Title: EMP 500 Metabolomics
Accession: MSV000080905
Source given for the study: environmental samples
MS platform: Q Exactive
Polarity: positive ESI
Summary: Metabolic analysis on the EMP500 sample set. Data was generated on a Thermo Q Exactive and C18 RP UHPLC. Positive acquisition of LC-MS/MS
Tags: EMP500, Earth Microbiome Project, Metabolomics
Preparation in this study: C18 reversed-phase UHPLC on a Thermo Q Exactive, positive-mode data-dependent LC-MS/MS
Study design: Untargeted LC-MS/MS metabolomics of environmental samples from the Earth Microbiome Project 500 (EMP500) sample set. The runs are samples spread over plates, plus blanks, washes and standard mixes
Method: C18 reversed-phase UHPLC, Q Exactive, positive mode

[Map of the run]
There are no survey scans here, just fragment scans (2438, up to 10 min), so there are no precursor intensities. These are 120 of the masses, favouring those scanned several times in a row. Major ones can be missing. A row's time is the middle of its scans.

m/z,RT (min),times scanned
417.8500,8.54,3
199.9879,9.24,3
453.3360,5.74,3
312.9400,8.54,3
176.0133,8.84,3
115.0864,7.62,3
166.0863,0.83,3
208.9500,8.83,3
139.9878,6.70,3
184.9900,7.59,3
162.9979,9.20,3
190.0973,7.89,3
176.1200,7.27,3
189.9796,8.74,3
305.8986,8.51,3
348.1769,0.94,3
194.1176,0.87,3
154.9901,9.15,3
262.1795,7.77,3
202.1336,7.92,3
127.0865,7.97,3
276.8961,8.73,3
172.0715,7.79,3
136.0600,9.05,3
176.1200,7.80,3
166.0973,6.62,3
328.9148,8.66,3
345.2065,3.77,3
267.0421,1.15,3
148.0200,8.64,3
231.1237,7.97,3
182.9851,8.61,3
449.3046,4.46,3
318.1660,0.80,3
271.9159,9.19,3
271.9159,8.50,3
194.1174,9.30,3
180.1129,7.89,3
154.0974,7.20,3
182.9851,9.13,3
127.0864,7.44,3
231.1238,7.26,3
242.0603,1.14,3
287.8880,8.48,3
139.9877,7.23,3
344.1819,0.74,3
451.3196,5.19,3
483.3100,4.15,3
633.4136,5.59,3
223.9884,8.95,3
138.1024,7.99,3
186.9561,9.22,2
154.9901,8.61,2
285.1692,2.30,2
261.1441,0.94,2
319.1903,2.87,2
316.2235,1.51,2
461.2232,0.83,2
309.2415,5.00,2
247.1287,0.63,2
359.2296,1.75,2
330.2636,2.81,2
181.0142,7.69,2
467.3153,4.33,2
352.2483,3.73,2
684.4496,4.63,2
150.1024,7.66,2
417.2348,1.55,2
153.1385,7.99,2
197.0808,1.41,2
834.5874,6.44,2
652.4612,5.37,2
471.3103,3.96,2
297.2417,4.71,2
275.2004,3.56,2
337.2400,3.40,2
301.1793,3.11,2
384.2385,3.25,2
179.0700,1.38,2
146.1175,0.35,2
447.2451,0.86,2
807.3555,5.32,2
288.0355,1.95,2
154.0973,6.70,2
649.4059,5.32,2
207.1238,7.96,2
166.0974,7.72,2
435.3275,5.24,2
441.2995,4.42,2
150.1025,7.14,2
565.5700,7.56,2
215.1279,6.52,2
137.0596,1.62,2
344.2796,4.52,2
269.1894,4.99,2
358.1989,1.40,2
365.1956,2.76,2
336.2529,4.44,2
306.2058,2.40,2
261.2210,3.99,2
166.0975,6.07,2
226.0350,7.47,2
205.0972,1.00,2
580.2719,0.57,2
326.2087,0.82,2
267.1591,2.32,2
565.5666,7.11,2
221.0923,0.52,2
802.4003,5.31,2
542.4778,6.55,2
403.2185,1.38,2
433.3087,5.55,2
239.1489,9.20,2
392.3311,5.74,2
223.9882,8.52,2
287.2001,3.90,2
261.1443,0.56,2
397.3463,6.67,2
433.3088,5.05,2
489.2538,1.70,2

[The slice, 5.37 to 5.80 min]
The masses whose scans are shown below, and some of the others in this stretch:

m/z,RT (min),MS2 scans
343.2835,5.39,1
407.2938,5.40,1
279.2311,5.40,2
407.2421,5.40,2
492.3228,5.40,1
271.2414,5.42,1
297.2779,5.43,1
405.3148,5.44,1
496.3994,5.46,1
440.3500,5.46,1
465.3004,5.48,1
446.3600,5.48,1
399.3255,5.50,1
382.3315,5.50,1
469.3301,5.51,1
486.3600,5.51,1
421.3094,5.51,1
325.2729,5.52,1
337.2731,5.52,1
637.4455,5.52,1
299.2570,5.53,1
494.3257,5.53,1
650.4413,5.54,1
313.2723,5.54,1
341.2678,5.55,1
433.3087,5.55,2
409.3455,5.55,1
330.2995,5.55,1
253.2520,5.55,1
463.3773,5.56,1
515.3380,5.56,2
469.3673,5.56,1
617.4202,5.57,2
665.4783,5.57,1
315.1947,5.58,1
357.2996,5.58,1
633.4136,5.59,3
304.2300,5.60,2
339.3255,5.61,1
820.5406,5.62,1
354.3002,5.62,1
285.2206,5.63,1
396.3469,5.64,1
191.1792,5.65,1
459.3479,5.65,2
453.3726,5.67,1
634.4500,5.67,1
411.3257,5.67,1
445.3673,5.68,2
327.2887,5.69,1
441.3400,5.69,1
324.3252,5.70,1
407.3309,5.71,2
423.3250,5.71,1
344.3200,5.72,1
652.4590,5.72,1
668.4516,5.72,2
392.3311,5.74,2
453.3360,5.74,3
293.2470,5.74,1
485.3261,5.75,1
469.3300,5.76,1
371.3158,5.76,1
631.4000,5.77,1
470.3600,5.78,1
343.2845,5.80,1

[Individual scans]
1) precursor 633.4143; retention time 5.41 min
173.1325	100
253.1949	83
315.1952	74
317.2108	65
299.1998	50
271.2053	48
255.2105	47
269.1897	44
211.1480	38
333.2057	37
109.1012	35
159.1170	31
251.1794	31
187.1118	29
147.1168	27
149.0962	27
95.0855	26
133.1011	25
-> Ion formula probably C40H57O6+.
Assigned peaks:
- 333.2057 C20H29O4+
- 317.2108 C20H29O3+
- 315.1952 C20H27O3+
- 299.1998 C20H27O2+
- 271.2053 C19H27O+
- 269.1897 C19H25O+
- 255.2105 C19H27+
- 253.1949 C19H25+
- 251.1794 C19H23+
- 211.1480 C16H19+
- 187.1118 C13H15O+
- 173.1325 C13H17+
- 149.0962 C10H13O+
- 109.1012 C8H13+
- 95.0855 C7H11+

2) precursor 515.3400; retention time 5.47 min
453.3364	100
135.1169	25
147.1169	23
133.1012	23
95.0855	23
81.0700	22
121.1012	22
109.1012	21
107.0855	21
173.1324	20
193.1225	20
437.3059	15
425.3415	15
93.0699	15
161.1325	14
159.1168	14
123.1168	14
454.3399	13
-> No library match. No formula scored well. Small ions: 173.1324 C13H17+, 161.1325 C12H17+, 123.1168 C9H15+, 109.1012 C8H13+, 107.0855 C8H11+, 95.0855 C7H11+, 93.0699 C7H9+, 81.0700 C6H9+.

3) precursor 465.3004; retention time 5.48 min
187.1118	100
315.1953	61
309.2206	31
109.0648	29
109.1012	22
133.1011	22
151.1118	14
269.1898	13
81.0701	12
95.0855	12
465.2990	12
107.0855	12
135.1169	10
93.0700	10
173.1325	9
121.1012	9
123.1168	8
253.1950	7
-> Ion formula probably C30H41O4+.
Assigned peaks:
- 465.2990 C30H41O4+ (precursor)
- 315.1953 C20H27O3+ (loss of C10H14O)
- 309.2206 C22H29O+ (loss of C8H12O3)
- 269.1898 C19H25O+ (loss of C11H16O3)
- 253.1950 C19H25+
- 187.1118 C13H15O+
- 173.1325 C13H17+
- 151.1118 C10H15O+
- 123.1168 C9H15+
- 109.1012 C8H13+
- 109.0648 C7H9O+
- 107.0855 C8H11+
- 95.0855 C7H11+
- 93.0700 C7H9+
- 81.0701 C6H9+

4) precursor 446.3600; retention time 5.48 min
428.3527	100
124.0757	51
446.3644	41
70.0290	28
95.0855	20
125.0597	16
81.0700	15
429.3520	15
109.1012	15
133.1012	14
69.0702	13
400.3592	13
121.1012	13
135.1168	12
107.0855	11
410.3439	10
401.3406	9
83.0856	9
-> Ion formula probably C28H48NO3+.
Assigned peaks:
- 446.3644 C28H48NO3+ (precursor)
- 428.3527 C28H46NO2+ (loss of H2O)
- 410.3439 C28H44NO+ (loss of 2 H2O)
- 401.3406 C27H45O2+ (loss of CH3NO)
- 400.3592 C27H46NO+ (loss of CH2O2)
- 125.0597 C7H9O2+
- 124.0757 C7H10NO+
- 109.1012 C8H13+
- 107.0855 C8H11+
- 95.0855 C7H11+
- 83.0856 C6H11+
- 81.0700 C6H9+
- 70.0290 C3H4NO+
- 69.0702 C5H9+

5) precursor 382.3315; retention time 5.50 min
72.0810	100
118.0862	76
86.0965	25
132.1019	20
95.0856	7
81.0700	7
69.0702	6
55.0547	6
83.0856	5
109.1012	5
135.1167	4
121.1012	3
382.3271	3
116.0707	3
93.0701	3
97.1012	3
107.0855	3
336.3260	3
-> Tentatively the lipid FA 18:1 amide of valine (C23H43NO3, [M+H]+).
Assigned peaks:
- 132.1019 C6H14NO2+
- 118.0862 C5H12NO2+
- 109.1012 C8H13+
- 95.0856 C7H11+
- 86.0965 C5H12N+
- 83.0856 C6H11+
- 81.0700 C6H9+
- 72.0810 C4H10N+
- 69.0702 C5H9+
- 55.0547 C4H7+

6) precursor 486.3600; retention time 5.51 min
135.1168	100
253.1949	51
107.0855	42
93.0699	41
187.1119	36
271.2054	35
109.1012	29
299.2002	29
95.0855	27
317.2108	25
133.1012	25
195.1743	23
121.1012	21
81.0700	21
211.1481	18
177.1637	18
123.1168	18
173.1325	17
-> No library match. Formula candidates: C30H48NO4+, score 0.32. Small ions: 173.1325 C13H17+, 123.1168 C9H15+, 109.1012 C8H13+, 107.0855 C8H11+, 95.0855 C7H11+, 93.0699 C7H9+, 81.0700 C6H9+.

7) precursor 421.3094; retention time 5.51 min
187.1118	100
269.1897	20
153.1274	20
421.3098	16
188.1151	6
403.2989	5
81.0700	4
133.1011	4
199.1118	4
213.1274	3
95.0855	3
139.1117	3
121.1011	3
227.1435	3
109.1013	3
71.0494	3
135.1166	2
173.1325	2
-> Composition C29H41O2+; not identified further. Likely class: Prenol lipids.
Assigned peaks:
- 421.3098 C29H41O2+ (precursor)
- 403.2989 C29H39O+ (loss of H2O)
- 269.1897 C19H25O+ (loss of C10H16O)
- 187.1118 C13H15O+
- 153.1274 C10H17O+
- 81.0700 C6H9+

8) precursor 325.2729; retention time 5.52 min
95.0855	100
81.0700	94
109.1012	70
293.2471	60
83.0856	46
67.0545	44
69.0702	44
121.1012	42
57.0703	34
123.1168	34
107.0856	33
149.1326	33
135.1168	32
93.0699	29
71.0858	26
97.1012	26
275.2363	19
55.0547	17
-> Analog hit: FA 18:2;O | [M+H]+ | delta +28.0313 | +C2H4. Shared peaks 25, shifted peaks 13. That gives C20H36O3 ([M+H]+). Reads as C2H4 more (chain two carbons longer, or two methyls). The formula is firmer than the structure.
Assigned peaks:
- 149.1326 C11H17+ (loss of C9H20O3)
- 123.1168 C9H15+
- 109.1012 C8H13+
- 107.0856 C8H11+
- 97.1012 C7H13+
- 95.0855 C7H11+
- 93.0699 C7H9+
- 83.0856 C6H11+
- 81.0700 C6H9+
- 71.0858 C5H11+
- 69.0702 C5H9+
- 67.0545 C5H7+
- 57.0703 C4H9+
- 55.0547 C4H7+

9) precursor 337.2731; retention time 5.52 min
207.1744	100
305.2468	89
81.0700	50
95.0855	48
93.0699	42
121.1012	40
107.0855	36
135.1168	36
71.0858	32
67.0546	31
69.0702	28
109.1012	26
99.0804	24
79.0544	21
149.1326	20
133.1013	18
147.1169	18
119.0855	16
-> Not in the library, but it fragments like FA 18:3;O offset by +42.0470 = +C3H6. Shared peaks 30, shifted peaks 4. That gives C21H36O3 ([M+H]+). Treat the relationship as a lead only.
Assigned peaks:
- 207.1744 C14H23O+ (loss of C7H14O2)
- 149.1326 C11H17+ (loss of C10H20O3)
- 119.0855 C9H11+
- 109.1012 C8H13+
- 107.0855 C8H11+
- 99.0804 C6H11O+
- 95.0855 C7H11+
- 93.0699 C7H9+
- 81.0700 C6H9+
- 79.0544 C6H7+
- 71.0858 C5H11+
- 69.0702 C5H9+
- 67.0546 C5H7+

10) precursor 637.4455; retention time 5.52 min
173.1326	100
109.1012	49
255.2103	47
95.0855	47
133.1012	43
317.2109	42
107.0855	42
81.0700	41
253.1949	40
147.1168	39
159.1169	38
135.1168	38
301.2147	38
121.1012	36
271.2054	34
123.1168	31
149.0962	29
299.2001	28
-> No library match. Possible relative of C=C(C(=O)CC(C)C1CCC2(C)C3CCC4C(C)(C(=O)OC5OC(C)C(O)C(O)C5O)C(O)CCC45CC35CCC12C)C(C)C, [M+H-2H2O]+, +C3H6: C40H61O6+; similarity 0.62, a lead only. Formula candidates: C40H61O6+, score 0.60. Top candidate: [M+H]+ of C40H60O6. Under C40H61O6+: fragments: 317.2109 C20H29O3+, 301.2147 C20H29O2+, 299.2001 C20H27O2+, 271.2054 C19H27O+, 255.2103 C19H27+, 253.1949 C19H25+, 173.1326 C13H17+, 149.0962 C10H13O+, 123.1168 C9H15+, 109.1012 C8H13+, 107.0855 C8H11+, 95.0855 C7H11+, 81.0700 C6H9+.

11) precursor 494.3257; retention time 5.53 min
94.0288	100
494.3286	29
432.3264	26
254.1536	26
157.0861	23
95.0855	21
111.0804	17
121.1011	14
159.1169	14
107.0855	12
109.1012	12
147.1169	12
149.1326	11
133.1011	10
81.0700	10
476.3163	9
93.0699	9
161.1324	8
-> Tentatively Antibiotic X 14547, CCC(=CC=CC1C=CC2C(CC)CCC2C1C(=O)c1ccc[nH]1)C1OC(C(C)C(=O)O)CCC1C or a related isomer (C31H43NO4, [M+H]+).
Ranked candidates for C31H43NO4 [M+H]+:
- Antibiotic X 14547, CCC(=CC=CC1C=CC2C(CC)CCC2C1C(=O)c1ccc[nH]1)C1OC(C(C)C(=O)O)CCC1C 0.40
- CCCC(C(=O)O)C1CCC(C)C(C(=CC=CC2C=CC3CCCC3C2C(=O)c2ccc[nH]2)CC)O1 0.09
- CCC(=CC(C)=CC1C=CC2CCCC2C1C(=O)c1ccc[nH]1)C1OC(C(CC)C(=O)O)CCC1C 0.03
- none of these 0.48
Assigned peaks:
- 494.3286 C31H44NO4+ (precursor)
- 476.3163 C31H42NO3+ (loss of H2O)
- 432.3264 C30H42NO+ (loss of CH2O3)
- 254.1536 C17H20NO+
- 161.1324 C12H17+
- 157.0861 C8H13O3+
- 149.1326 C11H17+
- 111.0804 C7H11O+
- 109.1012 C8H13+
- 107.0855 C8H11+
- 95.0855 C7H11+
- 94.0288 C5H4NO+
- 93.0699 C7H9+
- 81.0700 C6H9+

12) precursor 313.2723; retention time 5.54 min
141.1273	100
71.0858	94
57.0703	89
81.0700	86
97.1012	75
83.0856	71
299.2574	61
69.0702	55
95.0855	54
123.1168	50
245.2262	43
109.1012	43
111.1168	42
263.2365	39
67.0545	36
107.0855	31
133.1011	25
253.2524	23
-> C19H37O3+; most likely C19H36O3 as [M+H]+. No structure assigned. Likely class: Fatty Acyls.
Ranked candidates for C19H36O3 [M+H]+:
- Methyl 10-oxooctadecanoate, CCCCCCCCC(=O)CCCCCCCCC(=O)OC 0.14
- none of these 0.86
Assigned peaks:
- 299.2574 C18H35O3+ (loss of CH2)
- 263.2365 C18H31O+
- 253.2524 C17H33O+ (loss of C2H4O2)
- 245.2262 C18H29+
- 141.1273 C9H17O+ (loss of C10H20O2)
- 123.1168 C9H15+ (loss of C10H22O3)
- 111.1168 C8H15+
- 109.1012 C8H13+
- 107.0855 C8H11+
- 97.1012 C7H13+
- 95.0855 C7H11+
- 83.0856 C6H11+
- 81.0700 C6H9+
- 71.0858 C5H11+
- 69.0702 C5H9+
- 67.0545 C5H7+
- 57.0703 C4H9+

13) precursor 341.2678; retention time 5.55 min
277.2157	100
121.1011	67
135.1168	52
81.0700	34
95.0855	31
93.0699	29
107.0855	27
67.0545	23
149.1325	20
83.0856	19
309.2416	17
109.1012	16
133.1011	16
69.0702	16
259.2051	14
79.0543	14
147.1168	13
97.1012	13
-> C20H37O4+; most likely C20H36O4 as [M+H]+. No structure assigned. Likely class: Fatty Acyls.
Ranked candidates for C20H36O4 [M+H]+:
- dimethyl (E)-octadec-9-enedioate, COC(=O)CCCCCCCC=CCCCCCCCC(=O)OC 0.25
- none of these 0.75
Assigned peaks:
- 309.2416 C19H33O3+ (loss of CH4O)
- 277.2157 C18H29O2+
- 259.2051 C18H27O+
- 149.1325 C11H17+ (loss of C9H20O4)
- 109.1012 C8H13+
- 107.0855 C8H11+
- 97.1012 C7H13+
- 95.0855 C7H11+
- 93.0699 C7H9+
- 83.0856 C6H11+
- 81.0700 C6H9+
- 79.0543 C6H7+
- 69.0702 C5H9+
- 67.0545 C5H7+

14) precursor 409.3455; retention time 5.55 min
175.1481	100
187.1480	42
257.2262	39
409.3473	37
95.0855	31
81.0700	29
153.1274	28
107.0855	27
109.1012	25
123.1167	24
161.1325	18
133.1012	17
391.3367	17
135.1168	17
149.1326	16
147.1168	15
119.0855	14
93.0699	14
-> Composition C29H45O+; not identified further.
Assigned peaks:
- 409.3473 C29H45O+ (precursor)
- 391.3367 C29H43+ (loss of H2O)
- 257.2262 C19H29+ (loss of C10H16O)
- 187.1480 C14H19+
- 175.1481 C13H19+
- 161.1325 C12H17+
- 153.1274 C10H17O+
- 149.1326 C11H17+
- 123.1167 C9H15+
- 119.0855 C9H11+
- 109.1012 C8H13+
- 107.0855 C8H11+
- 95.0855 C7H11+
- 93.0699 C7H9+
- 81.0700 C6H9+

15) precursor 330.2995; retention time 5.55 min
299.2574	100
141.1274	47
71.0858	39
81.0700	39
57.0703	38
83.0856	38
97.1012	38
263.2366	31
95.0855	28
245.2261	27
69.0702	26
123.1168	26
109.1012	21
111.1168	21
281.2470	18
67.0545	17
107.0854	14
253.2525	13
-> Comes out with scan 12, and together they fit one molecule, C19H36O3, as [M+H]+ there and [M+NH4]+ here. So this ion is probably C19H40NO3+.
Assigned peaks:
- 299.2574 C18H35O3+ (loss of CH5N)
- 281.2470 C18H33O2+
- 263.2366 C18H31O+
- 253.2525 C17H33O+ (loss of C2H7NO2)
- 245.2261 C18H29+
- 141.1274 C9H17O+ (loss of C10H23NO2)
- 123.1168 C9H15+
- 111.1168 C8H15+
- 109.1012 C8H13+
- 107.0854 C8H11+
- 97.1012 C7H13+
- 95.0855 C7H11+
- 83.0856 C6H11+
- 81.0700 C6H9+
- 71.0858 C5H11+
- 69.0702 C5H9+
- 67.0545 C5H7+
- 57.0703 C4H9+

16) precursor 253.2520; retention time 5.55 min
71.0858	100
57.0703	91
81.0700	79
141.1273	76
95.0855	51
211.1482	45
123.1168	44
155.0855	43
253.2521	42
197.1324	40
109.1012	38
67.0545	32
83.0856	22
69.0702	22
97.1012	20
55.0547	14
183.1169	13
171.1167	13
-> Composition C17H33O+; not identified further.
Assigned peaks:
- 253.2521 C17H33O+ (precursor)
- 141.1273 C9H17O+ (loss of C8H16)
- 123.1168 C9H15+ (loss of C8H18O)
- 109.1012 C8H13+ (loss of C9H20O)
- 97.1012 C7H13+ (loss of C10H20O)
- 95.0855 C7H11+ (loss of C10H22O)
- 83.0856 C6H11+ (loss of C11H22O)
- 81.0700 C6H9+ (loss of C11H24O)
- 71.0858 C5H11+ (loss of C12H22O)
- 69.0702 C5H9+ (loss of C12H24O)
- 67.0545 C5H7+ (loss of C12H26O)
- 57.0703 C4H9+ (loss of C13H24O)
- 55.0547 C4H7+ (loss of C13H26O)

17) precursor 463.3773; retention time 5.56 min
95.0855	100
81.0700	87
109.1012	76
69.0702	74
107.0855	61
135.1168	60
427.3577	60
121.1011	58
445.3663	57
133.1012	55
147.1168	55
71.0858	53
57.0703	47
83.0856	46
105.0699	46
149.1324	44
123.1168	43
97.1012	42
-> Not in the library, but it fragments like Panaxadiol (CC1(C)CCCC(C)(C2CCC3(C)C2C(O)CC2C4(C)CCC(O)C(C)(C)C4CCC23C)O1) offset by +1.9793 = +O -CH2. 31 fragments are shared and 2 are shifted. So [M+H]+ of C29H50O4. The link is tentative.
Assigned peaks:
- 445.3663 C29H49O3+ (loss of H2O)
- 427.3577 C29H47O2+ (loss of 2 H2O)
- 149.1324 C11H17+
- 123.1168 C9H15+
- 109.1012 C8H13+
- 107.0855 C8H11+
- 105.0699 C8H9+
- 97.1012 C7H13+
- 95.0855 C7H11+
- 83.0856 C6H11+
- 81.0700 C6H9+
- 69.0702 C5H9+
- 57.0703 C4H9+

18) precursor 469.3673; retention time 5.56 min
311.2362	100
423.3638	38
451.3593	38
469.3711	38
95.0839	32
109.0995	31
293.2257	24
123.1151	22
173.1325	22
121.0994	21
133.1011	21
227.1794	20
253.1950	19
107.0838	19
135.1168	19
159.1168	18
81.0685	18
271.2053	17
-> Composition C31H49O3+; not identified further.
Assigned peaks:
- 469.3711 C31H49O3+ (precursor)
- 451.3593 C31H47O2+ (loss of H2O)
- 423.3638 C30H47O+ (loss of CH2O2)
- 311.2362 C22H31O+ (loss of C9H18O2)
- 293.2257 C22H29+ (loss of C9H20O3)
- 271.2053 C19H27O+ (loss of C12H22O2)
- 253.1950 C19H25+
- 227.1794 C17H23+
- 173.1325 C13H17+

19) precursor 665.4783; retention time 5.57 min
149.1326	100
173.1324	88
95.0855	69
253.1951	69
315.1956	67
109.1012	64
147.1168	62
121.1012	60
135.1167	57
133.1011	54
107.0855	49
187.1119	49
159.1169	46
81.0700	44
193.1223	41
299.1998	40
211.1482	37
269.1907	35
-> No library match. Formula candidates: C42H65O6+, score 0.71. Under C42H65O6+: peaks explained: 315.1956 C20H27O3+, 299.1998 C20H27O2+, 269.1907 C19H25O+, 253.1951 C19H25+, 211.1482 C16H19+, 193.1223 C12H17O2+, 187.1119 C13H15O+, 173.1324 C13H17+, 149.1326 C11H17+, 109.1012 C8H13+, 107.0855 C8H11+, 95.0855 C7H11+, 81.0700 C6H9+.

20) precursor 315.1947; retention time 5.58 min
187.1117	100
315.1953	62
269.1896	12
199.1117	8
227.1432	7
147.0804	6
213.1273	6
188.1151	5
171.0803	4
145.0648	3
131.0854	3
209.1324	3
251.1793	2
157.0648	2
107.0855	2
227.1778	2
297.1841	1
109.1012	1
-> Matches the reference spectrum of 1,4a-dimethyl-9-oxo-7-propan-2-yl-3,4,10,10a-tetrahydro-2H-phenanthrene-1-carboxylic acid. Formula C20H26O3, ion [M+H]+, structure CC(C)c1ccc2c(c1)C(=O)CC1C(C)(C(=O)O)CCCC21C. No standard was run, so an isomer is possible. Belongs to Prenol lipids.
Assigned peaks:
- 315.1953 C20H27O3+ (precursor)
- 269.1896 C19H25O+ (loss of CH2O2)
- 251.1793 C19H23+ (loss of CH2O2 + H2O)
- 227.1432 C16H19O+ (loss of C4H8O2)
- 213.1273 C15H17O+ (loss of C5H10O2)
- 209.1324 C16H17+ (loss of C4H10O3)
- 199.1117 C14H15O+ (loss of C6H12O2)
- 187.1117 C13H15O+ (loss of C7H12O2)
- 171.0803 C12H11O+ (loss of C8H16O2)
- 147.0804 C10H11O+ (loss of C10H16O2)
- 145.0648 C10H9O+ (loss of C10H18O2)
- 131.0854 C10H11+ (loss of C10H16O3)

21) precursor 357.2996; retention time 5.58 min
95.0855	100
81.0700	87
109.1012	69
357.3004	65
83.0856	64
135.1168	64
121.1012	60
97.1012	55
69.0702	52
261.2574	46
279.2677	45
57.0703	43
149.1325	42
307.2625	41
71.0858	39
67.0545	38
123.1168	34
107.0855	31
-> Lipid MG 18:1 (C21H40O4, [M+H]+); chains and positions are not fixed.
Assigned peaks:
- 357.3004 C21H41O4+ (precursor)
- 307.2625 C20H35O2+
- 279.2677 C19H35O+ (loss of C2H6O3)
- 261.2574 C19H33+
- 149.1325 C11H17+
- 123.1168 C9H15+
- 109.1012 C8H13+
- 107.0855 C8H11+
- 97.1012 C7H13+
- 95.0855 C7H11+
- 83.0856 C6H11+
- 81.0700 C6H9+
- 71.0858 C5H11+
- 69.0702 C5H9+
- 67.0545 C5H7+
- 57.0703 C4H9+

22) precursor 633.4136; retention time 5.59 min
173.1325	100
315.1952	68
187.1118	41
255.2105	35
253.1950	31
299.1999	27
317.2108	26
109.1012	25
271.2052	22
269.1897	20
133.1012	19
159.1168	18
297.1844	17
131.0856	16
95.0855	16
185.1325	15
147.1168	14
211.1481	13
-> C40H57O6+; most likely C40H56O6 as [M+H]+. No structure assigned.
Assigned peaks:
- 317.2108 C20H29O3+
- 315.1952 C20H27O3+
- 299.1999 C20H27O2+
- 297.1844 C20H25O2+
- 271.2052 C19H27O+
- 269.1897 C19H25O+
- 255.2105 C19H27+
- 253.1950 C19H25+
- 211.1481 C16H19+
- 187.1118 C13H15O+
- 185.1325 C14H17+
- 173.1325 C13H17+
- 131.0856 C10H11+
- 109.1012 C8H13+
- 95.0855 C7H11+

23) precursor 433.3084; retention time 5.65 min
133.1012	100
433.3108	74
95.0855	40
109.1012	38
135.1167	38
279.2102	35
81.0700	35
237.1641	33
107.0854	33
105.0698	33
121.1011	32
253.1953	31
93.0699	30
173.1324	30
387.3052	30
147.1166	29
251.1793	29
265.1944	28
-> Composition C30H41O2+; not identified further.
Assigned peaks:
- 433.3108 C30H41O2+ (precursor)
- 387.3052 C29H39+ (loss of CH2O2)
- 279.2102 C21H27+ (loss of C9H14O2)
- 265.1944 C20H25+ (loss of C10H16O2)
- 253.1953 C19H25+ (loss of C11H16O2)
- 251.1793 C19H23+ (loss of C11H18O2)
- 237.1641 C18H21+ (loss of C12H20O2)
- 173.1324 C13H17+
- 109.1012 C8H13+
- 107.0854 C8H11+
- 105.0698 C8H9+
- 95.0855 C7H11+
- 93.0699 C7H9+
- 81.0700 C6H9+

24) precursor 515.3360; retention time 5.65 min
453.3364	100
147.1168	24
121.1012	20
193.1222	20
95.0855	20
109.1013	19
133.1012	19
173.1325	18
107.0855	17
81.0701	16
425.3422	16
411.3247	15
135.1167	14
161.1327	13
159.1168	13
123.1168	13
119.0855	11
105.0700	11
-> Ion formula probably C29H48NaO6+. This ion alone may not settle the call.
Assigned peaks:
- 453.3364 C28H46NaO3+ (loss of CH2O3)
- 193.1222 C12H17O2+
- 173.1325 C13H17+
- 161.1327 C12H17+
- 123.1168 C9H15+
- 119.0855 C9H11+
- 109.1013 C8H13+
- 107.0855 C8H11+
- 105.0700 C8H9+
- 95.0855 C7H11+
- 81.0701 C6H9+

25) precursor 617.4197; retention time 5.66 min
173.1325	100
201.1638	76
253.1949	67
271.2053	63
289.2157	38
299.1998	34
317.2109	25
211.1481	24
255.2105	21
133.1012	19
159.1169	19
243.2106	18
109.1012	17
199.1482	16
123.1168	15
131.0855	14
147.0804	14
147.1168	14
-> Ion formula probably C40H57O5+.
Assigned peaks:
- 317.2109 C20H29O3+
- 299.1998 C20H27O2+
- 289.2157 C19H29O2+
- 271.2053 C19H27O+
- 255.2105 C19H27+
- 253.1949 C19H25+
- 243.2106 C18H27+
- 211.1481 C16H19+
- 201.1638 C15H21+
- 199.1482 C15H19+
- 173.1325 C13H17+
- 147.0804 C10H11O+
- 131.0855 C10H11+
- 123.1168 C9H15+
- 109.1012 C8H13+

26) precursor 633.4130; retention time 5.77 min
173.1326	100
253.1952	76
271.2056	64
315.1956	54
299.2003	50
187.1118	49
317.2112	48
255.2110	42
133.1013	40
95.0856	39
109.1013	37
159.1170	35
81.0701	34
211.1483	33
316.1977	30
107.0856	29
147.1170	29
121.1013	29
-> Ion formula probably C40H57O6+.
Assigned peaks:
- 317.2112 C20H29O3+
- 315.1956 C20H27O3+
- 299.2003 C20H27O2+
- 271.2056 C19H27O+
- 255.2110 C19H27+
- 253.1952 C19H25+
- 211.1483 C16H19+
- 187.1118 C13H15O+
- 173.1326 C13H17+
- 109.1013 C8H13+
- 107.0856 C8H11+
- 95.0856 C7H11+
- 81.0701 C6H9+

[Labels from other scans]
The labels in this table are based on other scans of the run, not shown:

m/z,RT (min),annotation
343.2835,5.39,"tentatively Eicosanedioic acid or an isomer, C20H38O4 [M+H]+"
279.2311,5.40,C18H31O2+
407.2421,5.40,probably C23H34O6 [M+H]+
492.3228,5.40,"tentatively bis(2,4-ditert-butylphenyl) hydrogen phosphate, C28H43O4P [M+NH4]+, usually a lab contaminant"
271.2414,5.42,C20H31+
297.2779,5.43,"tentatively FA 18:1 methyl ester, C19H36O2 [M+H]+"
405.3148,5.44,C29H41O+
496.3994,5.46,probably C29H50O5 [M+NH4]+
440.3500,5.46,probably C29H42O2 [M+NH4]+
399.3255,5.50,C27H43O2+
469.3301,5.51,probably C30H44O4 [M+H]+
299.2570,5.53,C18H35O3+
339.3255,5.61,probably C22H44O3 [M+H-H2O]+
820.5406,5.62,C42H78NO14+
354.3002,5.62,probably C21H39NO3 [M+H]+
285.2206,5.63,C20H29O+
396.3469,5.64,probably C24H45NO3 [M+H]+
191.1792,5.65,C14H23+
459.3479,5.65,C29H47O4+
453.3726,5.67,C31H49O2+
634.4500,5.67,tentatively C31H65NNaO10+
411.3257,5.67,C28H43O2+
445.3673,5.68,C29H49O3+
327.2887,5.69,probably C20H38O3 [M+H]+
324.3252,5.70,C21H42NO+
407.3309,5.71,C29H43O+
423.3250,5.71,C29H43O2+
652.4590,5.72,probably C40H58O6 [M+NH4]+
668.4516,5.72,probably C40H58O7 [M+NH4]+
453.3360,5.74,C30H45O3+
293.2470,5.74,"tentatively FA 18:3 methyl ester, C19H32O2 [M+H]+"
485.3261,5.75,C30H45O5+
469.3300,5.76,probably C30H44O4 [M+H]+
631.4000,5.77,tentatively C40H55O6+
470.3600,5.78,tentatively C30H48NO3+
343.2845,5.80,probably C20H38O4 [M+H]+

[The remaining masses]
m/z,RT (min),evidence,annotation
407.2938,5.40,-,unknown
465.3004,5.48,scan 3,tentatively C30H41O4+
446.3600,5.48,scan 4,tentatively C28H48NO3+
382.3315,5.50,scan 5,"tentatively FA 18:1 amide of valine, C23H43NO3 [M+H]+"
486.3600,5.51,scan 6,unknown
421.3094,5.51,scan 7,C29H41O2+
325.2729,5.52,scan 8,probably C20H36O3 [M+H]+
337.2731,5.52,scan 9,probably C21H36O3 [M+H]+
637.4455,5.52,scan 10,unknown
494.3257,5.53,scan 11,"tentatively Antibiotic X 14547 or an isomer, C31H43NO4 [M+H]+"
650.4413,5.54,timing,probably [M+NH4]+ of the molecule that gives 633.4136 (C40H56O6)
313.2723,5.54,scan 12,probably C19H36O3 [M+H]+
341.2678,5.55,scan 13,probably C20H36O4 [M+H]+
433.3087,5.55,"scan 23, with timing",probably [M+H-2H2O]+ of the molecule that gives 469.3301 (C30H44O4)
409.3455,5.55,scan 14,C29H45O+
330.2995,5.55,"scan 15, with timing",probably [M+NH4]+ of the molecule that gives 313.2723 (C19H36O3)
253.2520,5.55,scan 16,C17H33O+
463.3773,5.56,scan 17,probably C29H50O4 [M+H]+
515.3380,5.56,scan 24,tentatively C29H48NaO6+
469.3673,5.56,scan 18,C31H49O3+
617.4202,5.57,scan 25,tentatively C40H57O5+
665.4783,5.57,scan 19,unknown
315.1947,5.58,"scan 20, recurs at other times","putatively 1,4a-dimethyl-9-oxo-7-propan-2-yl-3,4,10,10a-tetrahydro-2H-phenanthrene-1-carboxylic acid, C20H26O3 [M+H]+ (perhaps background, or a peak's tail)"
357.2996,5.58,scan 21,"MG 18:1, C21H40O4 [M+H]+"
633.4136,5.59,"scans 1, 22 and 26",probably C40H56O6 [M+H]+
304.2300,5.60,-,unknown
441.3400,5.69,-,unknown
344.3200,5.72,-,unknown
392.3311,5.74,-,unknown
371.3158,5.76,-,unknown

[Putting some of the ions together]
- At 5.51 min, 2 masses probably come from one molecule, C30H44O4: 469.3301 [M+H]+ and 433.3087 [M+H-2H2O]+.
- At 5.54 min, 2 masses probably come from one molecule, C19H36O3: 313.2723 [M+H]+ and 330.2995 [M+NH4]+.
- At 5.59 min, 2 masses probably come from one molecule, C40H56O6: 633.4136 [M+H]+ and 650.4413 [M+NH4]+.